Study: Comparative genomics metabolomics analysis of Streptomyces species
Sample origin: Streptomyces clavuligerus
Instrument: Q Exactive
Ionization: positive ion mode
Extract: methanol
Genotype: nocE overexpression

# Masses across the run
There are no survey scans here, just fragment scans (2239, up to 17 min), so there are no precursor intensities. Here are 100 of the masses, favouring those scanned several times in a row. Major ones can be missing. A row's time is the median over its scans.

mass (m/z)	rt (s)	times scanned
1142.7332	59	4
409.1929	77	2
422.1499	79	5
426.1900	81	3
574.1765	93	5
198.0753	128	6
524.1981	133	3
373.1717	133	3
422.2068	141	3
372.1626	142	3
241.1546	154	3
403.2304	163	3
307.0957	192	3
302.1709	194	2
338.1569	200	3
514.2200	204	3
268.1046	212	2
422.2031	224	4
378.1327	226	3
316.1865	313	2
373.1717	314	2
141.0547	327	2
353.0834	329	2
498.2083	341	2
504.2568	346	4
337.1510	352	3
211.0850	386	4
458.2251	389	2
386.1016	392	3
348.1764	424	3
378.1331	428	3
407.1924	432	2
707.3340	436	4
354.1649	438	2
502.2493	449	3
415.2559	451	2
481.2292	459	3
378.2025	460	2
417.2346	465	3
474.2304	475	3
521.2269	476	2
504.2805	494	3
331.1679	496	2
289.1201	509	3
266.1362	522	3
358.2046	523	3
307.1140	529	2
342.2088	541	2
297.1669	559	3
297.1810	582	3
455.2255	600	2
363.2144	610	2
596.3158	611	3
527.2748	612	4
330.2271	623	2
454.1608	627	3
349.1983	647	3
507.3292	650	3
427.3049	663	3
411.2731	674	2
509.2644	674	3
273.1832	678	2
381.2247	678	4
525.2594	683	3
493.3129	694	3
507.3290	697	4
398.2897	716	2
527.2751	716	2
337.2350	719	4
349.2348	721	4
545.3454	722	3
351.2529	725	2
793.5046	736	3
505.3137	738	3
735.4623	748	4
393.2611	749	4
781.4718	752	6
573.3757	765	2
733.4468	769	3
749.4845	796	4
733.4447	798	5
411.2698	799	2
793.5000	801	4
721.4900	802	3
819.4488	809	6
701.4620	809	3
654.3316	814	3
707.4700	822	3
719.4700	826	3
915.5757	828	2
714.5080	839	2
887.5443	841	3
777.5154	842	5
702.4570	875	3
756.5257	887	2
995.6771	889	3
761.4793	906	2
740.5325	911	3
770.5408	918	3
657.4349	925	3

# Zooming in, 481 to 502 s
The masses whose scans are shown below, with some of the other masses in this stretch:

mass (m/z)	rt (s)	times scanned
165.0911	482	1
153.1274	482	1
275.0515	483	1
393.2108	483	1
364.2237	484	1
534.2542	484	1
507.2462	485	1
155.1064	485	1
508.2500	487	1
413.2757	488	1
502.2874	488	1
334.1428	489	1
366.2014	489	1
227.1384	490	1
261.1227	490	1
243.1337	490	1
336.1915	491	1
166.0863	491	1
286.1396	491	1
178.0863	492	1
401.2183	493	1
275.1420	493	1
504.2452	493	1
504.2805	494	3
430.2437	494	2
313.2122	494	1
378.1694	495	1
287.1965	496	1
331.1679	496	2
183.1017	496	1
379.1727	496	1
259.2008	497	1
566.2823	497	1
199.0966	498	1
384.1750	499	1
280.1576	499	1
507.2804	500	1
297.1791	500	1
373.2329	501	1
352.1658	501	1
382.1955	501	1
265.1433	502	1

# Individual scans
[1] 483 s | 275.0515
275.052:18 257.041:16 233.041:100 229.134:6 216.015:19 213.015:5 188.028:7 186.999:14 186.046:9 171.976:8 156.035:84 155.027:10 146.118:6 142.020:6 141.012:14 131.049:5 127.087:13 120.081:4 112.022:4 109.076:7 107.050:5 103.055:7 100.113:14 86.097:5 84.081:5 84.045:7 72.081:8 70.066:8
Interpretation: Mass differences fit H2O to 257.041, C2H2O to 233.041. Ranked ion formulas (unconfirmed): C10H15N2O3S2+ 0.80. If right, neutral C10H14N2O3S2, [M+H]+. Assuming C10H15N2O3S2+: assigned product ions: 257.041 C10H13N2O2S2+, 233.041 C8H13N2O2S2+, 216.015 C8H10NO2S2+, 213.015 C8H9N2OS2+, 186.999 C6H7N2OS2+, 155.027 C6H7N2OS+, 141.012 C5H5N2OS+, 131.049 C9H7O+, 127.087 C6H11N2O+, 120.081 C8H10N+, 112.022 C5H6NS+, 109.076 C6H9N2+, 107.050 C7H7O+, 103.055 C8H7+, 86.097 C5H12N+, 84.081 C5H10N+, 84.045 C4H6NO+, 72.081 C4H10N+, 70.066 C4H8N+. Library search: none.

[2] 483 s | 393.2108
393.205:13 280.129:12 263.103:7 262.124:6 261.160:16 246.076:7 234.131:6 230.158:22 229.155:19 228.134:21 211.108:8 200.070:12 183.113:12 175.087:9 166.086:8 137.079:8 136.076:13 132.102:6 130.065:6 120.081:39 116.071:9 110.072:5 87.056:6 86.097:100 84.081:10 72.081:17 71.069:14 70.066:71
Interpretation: Small ions: 136.076 C8H10NO+, 132.102 C6H14NO2+, 130.065 C9H8N+, 120.081 C8H10N+, 116.071 C5H10NO2+, 110.072 C5H8N3+, 87.056 C3H7N2O+, 86.097 C5H12N+, 84.081 C5H10N+. Formula: undetermined. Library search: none.

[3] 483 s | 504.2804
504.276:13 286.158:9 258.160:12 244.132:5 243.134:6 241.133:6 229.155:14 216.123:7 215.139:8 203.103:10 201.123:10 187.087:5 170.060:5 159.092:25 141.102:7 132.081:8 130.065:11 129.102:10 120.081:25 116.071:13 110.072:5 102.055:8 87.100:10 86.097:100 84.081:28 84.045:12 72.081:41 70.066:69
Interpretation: Best ion formula, uncertain: C25H38N5O6+. Estimated probability 0.69.
Assigned peaks:
- 70.066 = C4H8N+
- 72.081 = C4H10N+
- 84.045 = C4H6NO+
- 84.081 = C5H10N+
- 86.097 = C5H12N+
- 102.055 = C4H8NO2+
- 110.072 = C5H8N3+
- 116.071 = C5H10NO2+
- 120.081 = C8H10N+
- 129.102 = C6H13N2O+
- 130.065 = C9H8N+
- 132.081 = C9H10N+
- 141.102 = C7H13N2O+
- 159.092 = C10H11N2+
- 170.060 = C11H8NO+
- 187.087 = C11H11N2O+
- 201.123 = C9H17N2O3+
- 203.103 = C8H15N2O4+
- 215.139 = C10H19N2O3+
- 216.123 = C10H18NO4+
- 229.155 = C11H21N2O3+
- 243.134 = C11H19N2O4+
- 258.160 = C15H20N3O+

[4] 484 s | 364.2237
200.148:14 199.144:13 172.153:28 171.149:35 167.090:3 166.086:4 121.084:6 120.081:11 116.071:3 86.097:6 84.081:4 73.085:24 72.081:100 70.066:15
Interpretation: [M+H]+ of C19H29N3O4; a weak lead is Val-Val-Phe, CC(C)C(N)C(=O)NC(C(=O)NC(Cc1ccccc1)C(=O)O)C(C)C or something close to it. Estimated probability 0.52.
Assigned peaks:
- 70.066 = C4H8N+
- 72.081 = C4H10N+
- 84.081 = C5H10N+
- 86.097 = C5H12N+
- 120.081 = C8H10N+
- 166.086 = C9H12NO2+
- 171.149 = C9H19N2O+
- 199.144 = C10H19N2O2+
Chance of each structure for C19H29N3O4 [M+H]+:
- Val-Val-Phe, CC(C)C(N)C(=O)NC(C(=O)NC(Cc1ccccc1)C(=O)O)C(C)C (18%)
- other (82%)

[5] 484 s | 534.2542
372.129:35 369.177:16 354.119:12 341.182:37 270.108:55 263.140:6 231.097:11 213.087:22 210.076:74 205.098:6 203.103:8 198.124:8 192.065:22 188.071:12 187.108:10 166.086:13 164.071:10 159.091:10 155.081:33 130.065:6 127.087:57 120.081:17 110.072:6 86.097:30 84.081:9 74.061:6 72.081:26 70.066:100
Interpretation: Small ions: 159.091 C10H11N2+, 155.081 C7H11N2O2+, 130.065 C9H8N+, 127.087 C6H11N2O+, 120.081 C8H10N+, 110.072 C5H8N3+, 86.097 C5H12N+, 84.081 C5H10N+. Formula: undetermined. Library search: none.

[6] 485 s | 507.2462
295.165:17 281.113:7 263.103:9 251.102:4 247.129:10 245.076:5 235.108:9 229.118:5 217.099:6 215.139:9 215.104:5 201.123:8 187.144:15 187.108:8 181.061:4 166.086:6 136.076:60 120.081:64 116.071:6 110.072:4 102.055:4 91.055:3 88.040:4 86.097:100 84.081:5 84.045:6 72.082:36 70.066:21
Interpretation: Small ions: 136.076 C8H10NO+, 120.081 C8H10N+, 116.071 C5H10NO2+, 86.097 C5H12N+, 84.045 C4H6NO+. Ranked ion formulas (unconfirmed): C27H36N2NaO6+ 0.09. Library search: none.

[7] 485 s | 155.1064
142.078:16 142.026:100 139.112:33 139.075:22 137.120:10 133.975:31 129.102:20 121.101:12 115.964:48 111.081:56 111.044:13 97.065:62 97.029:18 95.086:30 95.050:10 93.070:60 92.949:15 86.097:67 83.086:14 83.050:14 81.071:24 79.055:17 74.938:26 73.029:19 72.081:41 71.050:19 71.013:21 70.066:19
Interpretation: Mass differences fit C2H4O2 to 95.086. Small ions: 139.112 C9H15O+, 121.101 C9H13+, 111.081 C7H11O+, 111.044 C6H7O2+, 97.065 C6H9O+, 97.029 C5H5O2+, 95.086 C7H11+, 95.050 C6H7O+, 93.070 C7H9+, 86.097 C5H12N+, 83.086 C6H11+, 83.050 C5H7O+, 81.071 C6H9+, 79.055 C6H7+. Formula: undetermined. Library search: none.

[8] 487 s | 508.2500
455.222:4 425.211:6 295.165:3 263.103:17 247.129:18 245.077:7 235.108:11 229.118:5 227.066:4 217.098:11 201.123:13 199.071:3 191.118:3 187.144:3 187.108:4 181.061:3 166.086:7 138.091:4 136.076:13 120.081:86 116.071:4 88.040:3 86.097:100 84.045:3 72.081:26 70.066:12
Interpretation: Small ions: 136.076 C8H10NO+, 120.081 C8H10N+, 86.097 C5H12N+. Ranked ion formulas (unconfirmed): C21H38N3O11+ 0.09. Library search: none.

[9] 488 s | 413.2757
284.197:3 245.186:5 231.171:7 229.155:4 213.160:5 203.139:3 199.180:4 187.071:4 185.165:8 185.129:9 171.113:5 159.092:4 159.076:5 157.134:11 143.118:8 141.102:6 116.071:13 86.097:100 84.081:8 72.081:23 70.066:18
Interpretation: Small ions: 171.113 C8H15N2O2+, 157.134 C8H17N2O+, 143.118 C7H15N2O+, 141.102 C7H13N2O+, 116.071 C5H10NO2+, 86.097 C5H12N+, 84.081 C5H10N+. Ranked ion formulas (unconfirmed): C20H37N4O5+ 0.36. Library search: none.

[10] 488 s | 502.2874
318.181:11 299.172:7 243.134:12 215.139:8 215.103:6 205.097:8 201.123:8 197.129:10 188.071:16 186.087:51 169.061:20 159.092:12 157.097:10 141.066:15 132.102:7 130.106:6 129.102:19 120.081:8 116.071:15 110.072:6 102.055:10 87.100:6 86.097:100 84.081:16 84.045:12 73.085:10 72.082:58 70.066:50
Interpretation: Likely formula C11H18N2O4 ([2M+NH4]+, ion C22H40N5O8+). Another ion of the same compound would help confirm this. Estimated probability 0.71.
Assigned peaks:
- 70.066 = C4H8N+
- 72.082 = C4H10N+
- 84.045 = C4H6NO+
- 84.081 = C5H10N+
- 86.097 = C5H12N+
- 102.055 = C4H8NO2+
- 110.072 = C5H8N3+
- 116.071 = C5H10NO2+
- 120.081 = C8H10N+
- 129.102 = C6H13N2O+
- 132.102 = C6H14NO2+
- 141.066 = C6H9N2O2+
- 157.097 = C7H13N2O2+
- 159.092 = C10H11N2+
- 169.061 = C7H9N2O3+
- 186.087 = C7H12N3O3+
- 188.071 = C11H10NO2+
- 197.129 = C10H17N2O2+
- 201.123 = C9H17N2O3+
- 205.097 = C11H13N2O2+
- 215.103 = C9H15N2O4+
- 215.139 = C10H19N2O3+
- 243.134 = C11H19N2O4+
- 299.172 = C13H23N4O4+

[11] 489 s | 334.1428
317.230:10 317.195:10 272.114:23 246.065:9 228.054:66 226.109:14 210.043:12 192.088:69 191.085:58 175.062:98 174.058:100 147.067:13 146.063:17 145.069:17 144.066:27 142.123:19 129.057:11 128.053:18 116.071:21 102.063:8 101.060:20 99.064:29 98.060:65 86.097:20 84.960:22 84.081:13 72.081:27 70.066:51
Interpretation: Likely formula C13H23N3O5S ([M+H]+, ion C13H24N3O5S+). Estimated probability 0.90. Likely class: Carboxylic acids and derivatives. This scan alone may not settle the call.
Assigned peaks:
- 70.066 = C4H8N+
- 72.081 = C4H10N+
- 84.081 = C5H10N+
- 86.097 = C5H12N+
- 98.060 = C5H8NO+
- 101.060 = C5H9O2+
- 116.071 = C5H10NO2+
- 128.053 = C6H10NS+
- 129.057 = C9H7N+•
- 142.123 = C8H16NO+
- 144.066 = C6H10NO3+
- 145.069 = C7H13OS+
- 146.063 = C6H12NOS+
- 174.058 = C7H12NO2S+
- 191.085 = C7H15N2O2S+
- 210.043 = C6H12NO5S+
- 226.109 = C11H16NO4+
Chance of each structure for C13H23N3O5S [M+H]+:
- CC1(C)SC(CNC(=O)CCCC(N)C(=O)O)NC1C(=O)O (in silico) (16%)
- other (84%)

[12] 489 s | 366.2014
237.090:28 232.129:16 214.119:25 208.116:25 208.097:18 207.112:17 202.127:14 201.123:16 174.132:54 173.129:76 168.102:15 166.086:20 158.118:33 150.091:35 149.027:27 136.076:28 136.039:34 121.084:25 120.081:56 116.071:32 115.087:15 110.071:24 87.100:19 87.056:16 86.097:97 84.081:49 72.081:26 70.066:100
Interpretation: Likely formula C18H27N3O5 ([M+H]+, ion C18H28N3O5+). Estimated probability 0.94. Likely class: Polypeptides.
Assigned peaks:
- 70.066 = C4H8N+
- 72.081 = C4H10N+
- 84.081 = C5H10N+
- 86.097 = C5H12N+
- 87.056 = C3H7N2O+
- 110.071 = C5H8N3+
- 115.087 = C5H11N2O+
- 116.071 = C5H10NO2+
- 120.081 = C8H10N+
- 136.039 = C7H6NO2+
- 136.076 = C8H10NO+
- 150.091 = C9H12NO+
- 158.118 = C8H16NO2+
- 166.086 = C9H12NO2+
- 168.102 = C9H14NO2+
- 173.129 = C8H17N2O2+
- 201.123 = C9H17N2O3+
- 207.112 = C11H15N2O2+
- 208.097 = C11H14NO3+
- 214.119 = C9H16N3O3+
- 232.129 = C9H18N3O4+
Chance of each structure for C18H27N3O5 [M+H]+:
- Ser-Leu-Phe, CC(C)CC(NC(=O)C(N)CO)C(=O)NC(Cc1ccccc1)C(=O)O (6%)
- Leu-Ser-Phe, CC(C)CC(N)C(=O)NC(CO)C(=O)NC(Cc1ccccc1)C(=O)O (4%)
- other (90%)

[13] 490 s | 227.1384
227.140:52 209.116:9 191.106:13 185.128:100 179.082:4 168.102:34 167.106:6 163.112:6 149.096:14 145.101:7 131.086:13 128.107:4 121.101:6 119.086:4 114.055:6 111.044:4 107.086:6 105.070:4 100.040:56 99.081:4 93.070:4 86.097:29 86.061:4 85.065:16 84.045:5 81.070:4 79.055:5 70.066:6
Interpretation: Likely formula C11H18N2O3 ([M+H]+, ion C11H19N2O3+). Estimated probability 0.71.
Assigned peaks:
- 70.066 = C4H8N+
- 79.055 = C6H7+
- 84.045 = C4H6NO+
- 85.065 = C5H9O+
- 86.061 = C4H8NO+
- 86.097 = C5H12N+
- 93.070 = C7H9+
- 100.040 = C4H6NO2+
- 107.086 = C8H11+
- 114.055 = C5H8NO2+
- 121.101 = C9H13+
- 128.107 = C7H14NO+ loss of C4H5NO2
- 131.086 = C10H11+
- 149.096 = C10H13O+ loss of CH6N2O2
- 167.106 = C10H15O2+ loss of CH4N2O
- 168.102 = C9H14NO2+ loss of C2H5NO
- 185.128 = C9H17N2O2+ loss of C2H2O
- 227.140 = precursor

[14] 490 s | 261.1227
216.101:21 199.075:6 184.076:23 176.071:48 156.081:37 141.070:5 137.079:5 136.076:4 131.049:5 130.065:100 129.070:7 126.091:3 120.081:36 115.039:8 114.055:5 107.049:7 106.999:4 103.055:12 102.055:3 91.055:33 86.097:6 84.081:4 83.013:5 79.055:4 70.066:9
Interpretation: [M+H]+ of C14H16N2O3; a weak lead is cyclo(tyrosyl-prolyl), O=C1NC(Cc2ccc(O)cc2)C(=O)N2CCCC12 or something close to it. This scan alone may not settle the call. Estimated probability 0.58.
Assigned peaks:
- 70.066 = C4H8N+
- 83.013 = C4H3O2+
- 86.097 = C5H12N+
- 91.055 = C7H7+
- 103.055 = C8H7+
- 107.049 = C7H7O+
- 114.055 = C5H8NO2+
- 115.039 = C5H7O3+
- 120.081 = C8H10N+
- 129.070 = C10H9+
- 130.065 = C9H8N+
- 131.049 = C9H7O+
- 141.070 = C11H9+
- 156.081 = C11H10N+
- 176.071 = C10H10NO2+ loss of C4H7NO
- 184.076 = C12H10NO+ loss of C2H7NO2
- 199.075 = C13H11O2+ loss of CH6N2O

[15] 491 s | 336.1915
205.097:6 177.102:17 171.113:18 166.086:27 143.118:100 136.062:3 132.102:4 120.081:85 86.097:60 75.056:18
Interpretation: [M+H]+ of C17H25N3O4; a weak lead is Gly-Leu-Phe, CC(C)CC(NC(=O)CN)C(=O)NC(Cc1ccccc1)C(=O)O or something close to it. Estimated probability 0.52.
Assigned peaks:
- 75.056 = C2H7N2O+
- 86.097 = C5H12N+
- 120.081 = C8H10N+
- 143.118 = C7H15N2O+
- 166.086 = C9H12NO2+
- 171.113 = C8H15N2O2+
- 177.102 = C10H13N2O+
- 205.097 = C11H13N2O2+
Chance of each structure for C17H25N3O4 [M+H]+:
- Gly-Leu-Phe, CC(C)CC(NC(=O)CN)C(=O)NC(Cc1ccccc1)C(=O)O (29%)
- Gly-Phe-Leu, CC(C)CC(NC(=O)C(Cc1ccccc1)NC(=O)CN)C(=O)O (5%)
- Gly-Phe-Ile, CCC(C)C(NC(=O)C(Cc1ccccc1)NC(=O)CN)C(=O)O (5%)
- Gly-Ile-Phe, CCC(C)C(NC(=O)CN)C(=O)NC(Cc1ccccc1)C(=O)O (5%)
- other (56%)

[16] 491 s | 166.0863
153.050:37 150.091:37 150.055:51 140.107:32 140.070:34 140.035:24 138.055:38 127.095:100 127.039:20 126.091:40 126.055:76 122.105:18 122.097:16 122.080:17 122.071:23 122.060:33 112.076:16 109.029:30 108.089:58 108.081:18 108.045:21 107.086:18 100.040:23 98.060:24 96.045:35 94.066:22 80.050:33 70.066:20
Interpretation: Likely formula C9H11NO2 ([M+H]+, ion C9H12NO2+). Estimated probability 0.86.
Assigned peaks:
- 70.066 = C4H8N+ loss of C5H4O2
- 80.050 = C5H6N+ loss of C4H6O2
- 94.066 = C6H8N+ loss of C3H4O2
- 96.045 = C5H6NO+ loss of C4H6O
- 98.060 = C5H8NO+ loss of C4H4O
- 100.040 = C4H6NO2+ loss of C5H6
- 107.086 = C8H11+ loss of CHNO2
- 108.045 = C6H6NO+ loss of C3H6O
- 108.081 = C7H10N+ loss of C2H2O2
- 109.029 = C6H5O2+ loss of C3H7N
- 112.076 = C6H10NO+ loss of C3H2O
- 122.060 = C7H8NO+ loss of C2H4O
- 122.097 = C8H12N+ loss of CO2
- 126.055 = C6H8NO2+ loss of C3H4
- 138.055 = C7H8NO2+ loss of C2H4
- 140.070 = C7H10NO2+ loss of C2H2
- 150.055 = C8H8NO2+ loss of CH4
Chance of each structure for C9H11NO2 [M+H]+:
- benzocaine, CCOC(=O)c1ccc(N)cc1 (10%)
- 6-cyclopropyloxy-4-methylpyridin-3-ol, Cc1cc(OC2CC2)ncc1O (5%)
- Ethyl 3-aminobenzoate, CCOC(=O)c1cccc(N)c1 (5%)
- other (80%)

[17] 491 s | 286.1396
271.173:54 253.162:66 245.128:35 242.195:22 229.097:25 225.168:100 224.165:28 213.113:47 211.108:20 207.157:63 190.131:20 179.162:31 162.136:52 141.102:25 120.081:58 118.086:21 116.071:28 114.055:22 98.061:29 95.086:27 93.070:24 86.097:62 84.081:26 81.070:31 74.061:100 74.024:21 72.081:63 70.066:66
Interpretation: Likely formula C12H19N3O5 ([M+H]+, ion C12H20N3O5+). This scan alone may not settle the call. Estimated probability 0.72.
Assigned peaks:
- 70.066 = C4H8N+
- 72.081 = C4H10N+
- 74.024 = C2H4NO2+
- 74.061 = C3H8NO+
- 81.070 = C6H9+
- 84.081 = C5H10N+
- 86.097 = C5H12N+
- 93.070 = C7H9+
- 95.086 = C7H11+
- 98.061 = C5H8NO+
- 114.055 = C5H8NO2+
- 116.071 = C5H10NO2+
- 118.086 = C5H12NO2+
- 120.081 = C8H10N+
- 141.102 = C7H13N2O+
- 211.108 = C10H15N2O3+ loss of C2H5NO2
- 213.113 = C11H17O4+ loss of CH3N3O

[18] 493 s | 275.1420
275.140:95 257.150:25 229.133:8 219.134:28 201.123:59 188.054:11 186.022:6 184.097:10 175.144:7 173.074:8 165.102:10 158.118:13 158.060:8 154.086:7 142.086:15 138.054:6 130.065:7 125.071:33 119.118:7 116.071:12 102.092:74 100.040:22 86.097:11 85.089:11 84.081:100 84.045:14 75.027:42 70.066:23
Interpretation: Ranked ion formulas (unconfirmed): C12H23N2O3S+ 0.80. If right, neutral C12H22N2O3S, [M+H]+. Assuming C12H23N2O3S+: assigned ions: 201.123 C9H17N2O3+, 184.097 C9H14NO3+, 175.144 C8H19N2O2+, 173.074 C7H13N2OS+, 165.102 C9H13N2O+, 158.118 C8H16NO2+, 154.086 C8H12NO2+, 142.086 C7H12NO2+, 138.054 C7H8NO2+, 130.065 C9H8N+, 125.071 C6H9N2O+, 119.118 C5H15N2O+, 116.071 C5H10NO2+, 102.092 C5H12NO+, 100.040 C4H6NO2+, 86.097 C5H12N+, 84.081 C5H10N+, 84.045 C4H6NO+, 75.027 C3H7S+, 70.066 C4H8N+. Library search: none.

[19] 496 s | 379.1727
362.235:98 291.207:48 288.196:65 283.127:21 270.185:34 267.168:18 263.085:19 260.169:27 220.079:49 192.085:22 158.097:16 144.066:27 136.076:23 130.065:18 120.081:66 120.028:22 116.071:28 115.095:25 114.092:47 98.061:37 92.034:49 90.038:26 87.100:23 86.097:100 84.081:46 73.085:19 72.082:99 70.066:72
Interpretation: Small ions: 158.097 C11H12N+, 144.066 C6H10NO3+, 136.076 C8H10NO+, 130.065 C9H8N+, 120.081 C8H10N+, 116.071 C5H10NO2+, 114.092 C6H12NO+, 98.061 C5H8NO+, 86.097 C5H12N+, 84.081 C5H10N+. Formula: undetermined. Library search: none.

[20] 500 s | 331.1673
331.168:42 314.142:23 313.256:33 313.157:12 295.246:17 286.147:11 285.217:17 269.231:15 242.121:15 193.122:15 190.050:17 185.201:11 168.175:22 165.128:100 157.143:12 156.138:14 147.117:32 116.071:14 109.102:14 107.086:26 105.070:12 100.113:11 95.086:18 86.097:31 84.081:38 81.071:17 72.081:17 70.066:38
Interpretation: Best ion formula, uncertain: C15H27N2O4S+. Estimated probability 0.61.
Assigned peaks:
- 70.066 = C4H8N+
- 72.081 = C4H10N+
- 81.071 = C6H9+
- 84.081 = C5H10N+
- 86.097 = C5H12N+
- 95.086 = C7H11+
- 100.113 = C6H14N+
- 105.070 = C8H9+
- 107.086 = C8H11+
- 109.102 = C8H13+
- 116.071 = C5H10NO2+
- 147.117 = C11H15+
- 156.138 = C9H18NO+
- 165.128 = C11H17O+
- 168.175 = C11H22N+
- 185.201 = C11H25N2+
- 193.122 = C12H17O2+
- 242.121 = C12H20NO2S+ loss of C3H7NO2
- 286.147 = C14H24NO3S+ loss of CH3NO
- 314.142 = C15H24NO4S+ loss of NH3
- 331.168 = precursor

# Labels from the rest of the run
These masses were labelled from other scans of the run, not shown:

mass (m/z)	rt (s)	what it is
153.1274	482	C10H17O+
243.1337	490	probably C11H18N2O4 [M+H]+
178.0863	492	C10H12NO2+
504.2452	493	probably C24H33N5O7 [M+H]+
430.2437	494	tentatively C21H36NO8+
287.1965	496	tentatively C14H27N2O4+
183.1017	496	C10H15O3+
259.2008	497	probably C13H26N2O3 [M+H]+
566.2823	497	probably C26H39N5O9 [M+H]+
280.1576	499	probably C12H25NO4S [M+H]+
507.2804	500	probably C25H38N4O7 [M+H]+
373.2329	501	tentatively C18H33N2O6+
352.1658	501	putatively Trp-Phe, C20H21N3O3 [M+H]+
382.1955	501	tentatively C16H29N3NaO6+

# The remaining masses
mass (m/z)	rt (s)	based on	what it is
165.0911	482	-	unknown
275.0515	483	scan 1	unknown
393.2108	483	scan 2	unknown
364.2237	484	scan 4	tentatively Val-Val-Phe or an isomer, C19H29N3O4 [M+H]+
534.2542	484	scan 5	unknown
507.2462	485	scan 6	unknown
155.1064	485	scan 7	unknown
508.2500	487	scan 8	unknown
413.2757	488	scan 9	unknown
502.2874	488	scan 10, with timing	probably [2M+NH4]+ of the molecule that gives 243.1337 (C11H18N2O4)
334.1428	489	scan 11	probably C13H23N3O5S [M+H]+
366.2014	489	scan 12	probably C18H27N3O5 [M+H]+
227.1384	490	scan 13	probably C11H18N2O3 [M+H]+
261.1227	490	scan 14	tentatively cyclo(tyrosyl-prolyl) or an isomer, C14H16N2O3 [M+H]+
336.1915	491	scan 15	tentatively Gly-Leu-Phe or an isomer, C17H25N3O4 [M+H]+
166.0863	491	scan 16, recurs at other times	probably C9H11NO2 [M+H]+ (perhaps background, or a peak's tail)
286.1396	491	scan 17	probably C12H19N3O5 [M+H]+
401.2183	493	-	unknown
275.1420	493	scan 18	unknown
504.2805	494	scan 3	tentatively C25H38N5O6+
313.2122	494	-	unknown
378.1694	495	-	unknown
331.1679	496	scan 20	tentatively C15H27N2O4S+
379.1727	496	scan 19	unknown
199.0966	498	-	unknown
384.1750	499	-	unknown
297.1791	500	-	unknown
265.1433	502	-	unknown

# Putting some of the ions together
- At 490 s, 2 masses probably come from one molecule, C11H18N2O4: 243.1337 [M+H]+ and 502.2874 [2M+NH4]+.